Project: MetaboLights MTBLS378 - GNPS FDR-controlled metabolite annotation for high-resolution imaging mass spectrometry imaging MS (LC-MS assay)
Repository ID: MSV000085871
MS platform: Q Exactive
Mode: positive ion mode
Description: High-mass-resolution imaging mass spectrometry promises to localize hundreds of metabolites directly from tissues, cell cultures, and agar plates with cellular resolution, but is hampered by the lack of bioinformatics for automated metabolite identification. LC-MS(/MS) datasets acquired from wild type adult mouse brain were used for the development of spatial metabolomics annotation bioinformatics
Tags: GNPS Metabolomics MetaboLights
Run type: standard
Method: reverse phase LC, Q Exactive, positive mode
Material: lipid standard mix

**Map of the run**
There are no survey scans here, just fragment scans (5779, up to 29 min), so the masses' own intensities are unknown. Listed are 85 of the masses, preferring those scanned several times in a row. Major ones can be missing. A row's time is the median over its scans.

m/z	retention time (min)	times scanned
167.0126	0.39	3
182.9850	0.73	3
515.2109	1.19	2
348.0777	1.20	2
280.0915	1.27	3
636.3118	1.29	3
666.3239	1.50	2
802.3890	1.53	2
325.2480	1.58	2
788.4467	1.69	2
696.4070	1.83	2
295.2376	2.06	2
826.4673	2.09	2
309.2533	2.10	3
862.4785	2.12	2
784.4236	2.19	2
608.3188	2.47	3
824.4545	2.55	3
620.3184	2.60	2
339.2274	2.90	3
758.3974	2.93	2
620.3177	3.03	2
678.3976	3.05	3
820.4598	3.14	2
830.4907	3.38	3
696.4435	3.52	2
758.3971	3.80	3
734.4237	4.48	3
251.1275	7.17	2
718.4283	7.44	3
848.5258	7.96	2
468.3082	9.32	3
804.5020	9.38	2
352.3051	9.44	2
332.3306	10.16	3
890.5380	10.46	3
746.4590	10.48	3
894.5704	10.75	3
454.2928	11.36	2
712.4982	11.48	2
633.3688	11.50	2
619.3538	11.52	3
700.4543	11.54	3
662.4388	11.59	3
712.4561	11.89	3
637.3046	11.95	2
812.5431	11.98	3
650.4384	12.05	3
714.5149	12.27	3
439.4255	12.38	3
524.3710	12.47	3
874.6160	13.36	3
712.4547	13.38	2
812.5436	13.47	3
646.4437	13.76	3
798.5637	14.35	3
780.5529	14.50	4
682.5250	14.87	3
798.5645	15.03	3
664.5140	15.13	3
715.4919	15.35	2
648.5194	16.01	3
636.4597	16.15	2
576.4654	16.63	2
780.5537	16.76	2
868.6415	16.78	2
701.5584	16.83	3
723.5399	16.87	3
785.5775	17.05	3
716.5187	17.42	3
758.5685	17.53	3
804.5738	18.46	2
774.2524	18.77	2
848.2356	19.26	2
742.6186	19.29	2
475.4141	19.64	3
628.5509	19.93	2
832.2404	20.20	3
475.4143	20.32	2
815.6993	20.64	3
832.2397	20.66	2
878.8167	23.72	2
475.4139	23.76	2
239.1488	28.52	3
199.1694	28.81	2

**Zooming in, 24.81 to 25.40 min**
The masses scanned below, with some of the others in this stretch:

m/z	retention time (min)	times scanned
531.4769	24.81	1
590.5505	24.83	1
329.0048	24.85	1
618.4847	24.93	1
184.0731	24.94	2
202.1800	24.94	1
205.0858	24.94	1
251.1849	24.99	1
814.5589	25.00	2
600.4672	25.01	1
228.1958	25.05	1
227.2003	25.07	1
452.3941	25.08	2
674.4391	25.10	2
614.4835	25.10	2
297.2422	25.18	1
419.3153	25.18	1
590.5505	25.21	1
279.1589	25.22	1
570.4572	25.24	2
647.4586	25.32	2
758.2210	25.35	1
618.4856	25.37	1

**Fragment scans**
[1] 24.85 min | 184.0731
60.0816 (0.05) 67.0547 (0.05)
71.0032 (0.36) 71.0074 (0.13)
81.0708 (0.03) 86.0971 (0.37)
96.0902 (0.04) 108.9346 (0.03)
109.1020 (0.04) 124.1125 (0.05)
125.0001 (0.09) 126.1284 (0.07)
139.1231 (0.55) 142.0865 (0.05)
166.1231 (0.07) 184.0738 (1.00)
The ion is C5H15NO4P+. Possibly formed in the source.

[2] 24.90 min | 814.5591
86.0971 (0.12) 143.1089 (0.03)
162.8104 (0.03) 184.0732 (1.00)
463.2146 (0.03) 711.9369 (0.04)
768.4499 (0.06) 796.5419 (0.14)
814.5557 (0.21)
The ion is C44H81NO10P+. Likely class: Glycerophospholipids.
Assigned peaks: 814.5557 precursor; 86.0971 C5H12N+
Candidates, with the chance of each: p-isopgf2-pc, CCCCCCCCCCCCCCCC(=O)OCC(COP(=O)([O-])OCC[N+](C)(C)C)OC(=O)CCCC=CCC1C(O)CC(O)C1C=CC(O)CCCCC as [M+H-H2O]+ 20%; CCCCCCCCCCCCCCC=COCC(COP(=O)([O-])OCC[N+](C)(C)C)OC(=O)CCCC=CCC1C(O)CC(=O)C1C=CC(O)CCCCC as [M+H]+ 8%; CCCCCCC=CCCCCCCCCC=COCC(COP(=O)([O-])OCC[N+](C)(C)C)OC(=O)CC=CCC1C(O)CC(O)C1C=CC(O)CCCCC as [M+H]+ 4%; something else 68%

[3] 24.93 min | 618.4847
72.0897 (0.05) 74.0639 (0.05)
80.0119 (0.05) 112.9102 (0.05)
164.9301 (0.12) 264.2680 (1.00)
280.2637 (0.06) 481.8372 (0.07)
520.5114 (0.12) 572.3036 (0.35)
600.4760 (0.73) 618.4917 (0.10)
The ion is C34H69NO6P+. This scan alone may not settle the call.

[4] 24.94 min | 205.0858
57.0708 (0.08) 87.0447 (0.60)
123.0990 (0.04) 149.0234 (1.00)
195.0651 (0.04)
[M+H-H2O]+ of C12H14O4; probably Monobutyl phthalate, CCCCOC(=O)c1ccccc1C(=O)O or a near isomer.
Assigned peaks: 149.0234 C8H5O3+ loss of C4H8; 87.0447 C4H7O2+; 57.0708 C4H9+
Candidates for C12H14O4 [M+H-H2O]+, with the chance of each: Monobutyl phthalate, CCCCOC(=O)c1ccccc1C(=O)O 47%; something else 53%

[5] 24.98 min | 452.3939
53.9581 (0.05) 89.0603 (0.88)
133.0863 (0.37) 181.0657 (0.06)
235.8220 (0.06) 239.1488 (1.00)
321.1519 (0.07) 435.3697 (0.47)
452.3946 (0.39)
The ion is C24H54NO6+. Likely class: Organooxygen compounds.
Assigned peaks: 452.3946 precursor; 435.3697 C24H51O6+ loss of NH3

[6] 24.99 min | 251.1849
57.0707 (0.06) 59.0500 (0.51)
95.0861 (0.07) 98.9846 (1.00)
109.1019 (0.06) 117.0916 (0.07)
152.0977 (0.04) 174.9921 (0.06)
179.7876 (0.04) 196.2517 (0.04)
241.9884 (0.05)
The ion is C12H27O5+. Much of the strong signal is not assigned to this ion.

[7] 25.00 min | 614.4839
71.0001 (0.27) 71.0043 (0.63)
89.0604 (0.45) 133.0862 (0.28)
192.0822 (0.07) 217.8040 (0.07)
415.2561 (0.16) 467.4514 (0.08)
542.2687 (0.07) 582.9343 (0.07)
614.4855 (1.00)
Ion formula probably C31H68NO10+.
Assigned peaks: 614.4855 precursor; 415.2561 C18H39O10+; 133.0862 C6H13O3+; 89.0604 C4H9O2+

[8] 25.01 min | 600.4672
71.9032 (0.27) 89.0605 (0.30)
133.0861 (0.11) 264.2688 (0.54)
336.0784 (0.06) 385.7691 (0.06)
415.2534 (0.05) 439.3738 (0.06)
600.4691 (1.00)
The ion is C30H66NO10+. Likely class: Organooxygen compounds.
Assigned peaks: 600.4691 precursor; 264.2688 C18H34N+; 133.0861 C6H13O3+; 89.0605 C4H9O2+

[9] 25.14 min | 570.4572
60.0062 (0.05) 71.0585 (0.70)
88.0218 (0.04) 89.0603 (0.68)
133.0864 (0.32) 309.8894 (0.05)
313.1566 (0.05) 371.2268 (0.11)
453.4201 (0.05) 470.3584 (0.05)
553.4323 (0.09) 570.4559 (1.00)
Losses from the precursor: NH3 to 553.4323. Small ions: 133.0864 C6H13O3+, 89.0603 C4H9O2+.

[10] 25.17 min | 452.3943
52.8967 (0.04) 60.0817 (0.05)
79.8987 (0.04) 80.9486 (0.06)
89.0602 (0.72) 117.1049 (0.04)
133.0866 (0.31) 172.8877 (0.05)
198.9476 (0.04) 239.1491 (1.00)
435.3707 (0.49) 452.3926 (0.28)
[M+NH4]+ of C24H50O6; a weak lead is CCCCCCCCCCCCCCOCCOCCOCCOCCOCCO or something close to it. Likely class: Organooxygen compounds.
Assigned peaks: 452.3926 precursor; 435.3707 C24H51O6+ loss of NH3; 239.1491 C10H23O6+
Candidates for C24H50O6 [M+NH4]+, with the chance of each: CCCCCCCCCCCCCCOCCOCCOCCOCCOCCO 25%; CCCCCCCCCCCCC(C)OCCOCCOCCOCCOCCO (in silico) 5%; something else 70%

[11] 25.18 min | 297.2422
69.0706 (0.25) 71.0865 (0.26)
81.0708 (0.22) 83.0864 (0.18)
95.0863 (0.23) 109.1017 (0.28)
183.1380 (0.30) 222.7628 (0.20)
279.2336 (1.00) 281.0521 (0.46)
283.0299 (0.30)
Probably FA 18:2;O, C18H32O3, as [M+H]+.
Assigned peaks: 279.2336 C18H31O2+ loss of H2O; 183.1380 C11H19O2+; 109.1017 C8H13+; 95.0863 C7H11+; 83.0864 C6H11+; 81.0708 C6H9+; 71.0865 C5H11+; 69.0706 C5H9+

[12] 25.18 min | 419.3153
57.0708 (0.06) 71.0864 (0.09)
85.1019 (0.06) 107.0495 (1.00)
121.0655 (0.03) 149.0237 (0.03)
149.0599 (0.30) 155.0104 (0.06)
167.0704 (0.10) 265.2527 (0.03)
The ion is C26H43O4+.
Assigned peaks: 167.0704 C9H11O3+; 149.0599 C9H9O2+; 107.0495 C7H7O+; 85.1019 C6H13+; 71.0864 C5H11+; 57.0708 C4H9+

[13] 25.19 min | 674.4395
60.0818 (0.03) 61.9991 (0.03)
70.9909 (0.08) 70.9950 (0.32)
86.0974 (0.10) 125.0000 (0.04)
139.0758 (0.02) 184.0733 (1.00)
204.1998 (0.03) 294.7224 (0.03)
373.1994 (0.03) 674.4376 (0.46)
Ion formula probably C35H65NO9P+. Likely class: Glycerophospholipids.
Assigned peaks: 674.4376 precursor; 86.0974 C5H12N+

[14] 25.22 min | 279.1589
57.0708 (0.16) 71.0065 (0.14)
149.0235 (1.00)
[M+H]+ of C16H22O4; a weak lead is Dibutyl phthalate, CCCCOC(=O)c1ccccc1C(=O)OCCCC or something close to it. Likely class: Benzene and substituted derivatives.
Assigned peaks: 149.0235 C8H5O3+; 57.0708 C4H9+
Candidates for C16H22O4 [M+H]+, with the chance of each: Dibutyl phthalate, CCCCOC(=O)c1ccccc1C(=O)OCCCC 41%; Diisobutyl phthalate, CC(C)COC(=O)c1ccccc1C(=O)OCC(C)C 10%; Butyl isobutyl phthalate, CCCCOC(=O)c1ccccc1C(=O)OCC(C)C 9%; Octyl hydrogen phthalate, CCCCCCCCOC(=O)c1ccccc1C(=O)O 7%; something else 33%

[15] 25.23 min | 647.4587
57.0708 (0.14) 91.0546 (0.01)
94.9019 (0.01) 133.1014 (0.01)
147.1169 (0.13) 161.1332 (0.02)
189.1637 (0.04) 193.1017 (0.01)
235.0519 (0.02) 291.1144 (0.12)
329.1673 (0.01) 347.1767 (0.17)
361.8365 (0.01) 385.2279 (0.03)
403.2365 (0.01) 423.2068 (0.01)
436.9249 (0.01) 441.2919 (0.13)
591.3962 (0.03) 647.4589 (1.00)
The ion is C42H64O3P+. Likely class: Benzene and substituted derivatives.
Assigned peaks: 647.4589 precursor; 591.3962 C38H56O3P+ loss of C4H8; 235.0519 C12H12O3P+; 189.1637 C14H21+; 161.1332 C12H17+; 147.1169 C11H15+; 133.1014 C10H13+; 57.0708 C4H9+

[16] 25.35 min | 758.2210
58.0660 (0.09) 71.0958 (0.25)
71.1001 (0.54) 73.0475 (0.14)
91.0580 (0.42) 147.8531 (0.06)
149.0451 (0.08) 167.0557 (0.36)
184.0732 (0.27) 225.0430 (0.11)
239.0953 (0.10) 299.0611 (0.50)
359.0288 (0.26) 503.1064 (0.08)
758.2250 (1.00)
Reads as siloxane background ion.

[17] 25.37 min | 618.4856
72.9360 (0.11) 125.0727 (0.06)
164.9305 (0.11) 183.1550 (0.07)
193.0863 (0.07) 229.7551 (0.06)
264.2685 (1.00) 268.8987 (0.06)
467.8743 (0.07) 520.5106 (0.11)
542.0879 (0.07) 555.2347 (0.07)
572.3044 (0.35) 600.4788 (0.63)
The ion is C34H69NO6P+. This scan alone may not settle the call.

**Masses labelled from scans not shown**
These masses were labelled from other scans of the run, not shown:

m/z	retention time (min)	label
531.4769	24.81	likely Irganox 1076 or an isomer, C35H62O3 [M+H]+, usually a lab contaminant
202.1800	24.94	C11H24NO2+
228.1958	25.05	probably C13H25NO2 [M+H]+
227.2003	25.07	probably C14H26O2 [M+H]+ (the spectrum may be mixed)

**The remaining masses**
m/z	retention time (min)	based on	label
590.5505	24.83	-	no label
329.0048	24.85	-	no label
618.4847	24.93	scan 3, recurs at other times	probably C34H69NO6P+ (perhaps background, or a peak's tail)
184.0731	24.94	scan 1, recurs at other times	probably C5H15NO4P+ (perhaps background, or a peak's tail)
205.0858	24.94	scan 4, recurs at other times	likely Monobutyl phthalate or an isomer, C12H14O4 [M+H-H2O]+, usually a lab contaminant (perhaps background, or a peak's tail)
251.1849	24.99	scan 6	probably C12H27O5+ (the spectrum may be mixed)
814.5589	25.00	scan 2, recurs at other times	C44H81NO10P+ (perhaps background, or a peak's tail)
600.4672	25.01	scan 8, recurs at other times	C30H66NO10+ (perhaps background, or a peak's tail)
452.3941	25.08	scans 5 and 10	tentatively CCCCCCCCCCCCCCOCCOCCOCCOCCOCCO or an isomer, C24H50O6 [M+NH4]+, usually a lab contaminant
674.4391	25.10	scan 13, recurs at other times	tentatively C35H65NO9P+ (perhaps background, or a peak's tail)
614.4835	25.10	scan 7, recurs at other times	tentatively C31H68NO10+ (perhaps background, or a peak's tail)
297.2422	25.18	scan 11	likely FA 18:2;O, C18H32O3 [M+H]+
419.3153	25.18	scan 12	C26H43O4+
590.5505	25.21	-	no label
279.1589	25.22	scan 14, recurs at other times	tentatively Dibutyl phthalate or an isomer, C16H22O4 [M+H]+, usually a lab contaminant (perhaps background, or a peak's tail)
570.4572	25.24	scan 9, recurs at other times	no label (perhaps background, or a peak's tail)
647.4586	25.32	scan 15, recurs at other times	C42H64O3P+ (perhaps background, or a peak's tail)
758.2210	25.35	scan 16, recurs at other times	probably a siloxane background ion (perhaps background, or a peak's tail)
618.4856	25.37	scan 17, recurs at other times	probably C34H69NO6P+ (perhaps background, or a peak's tail)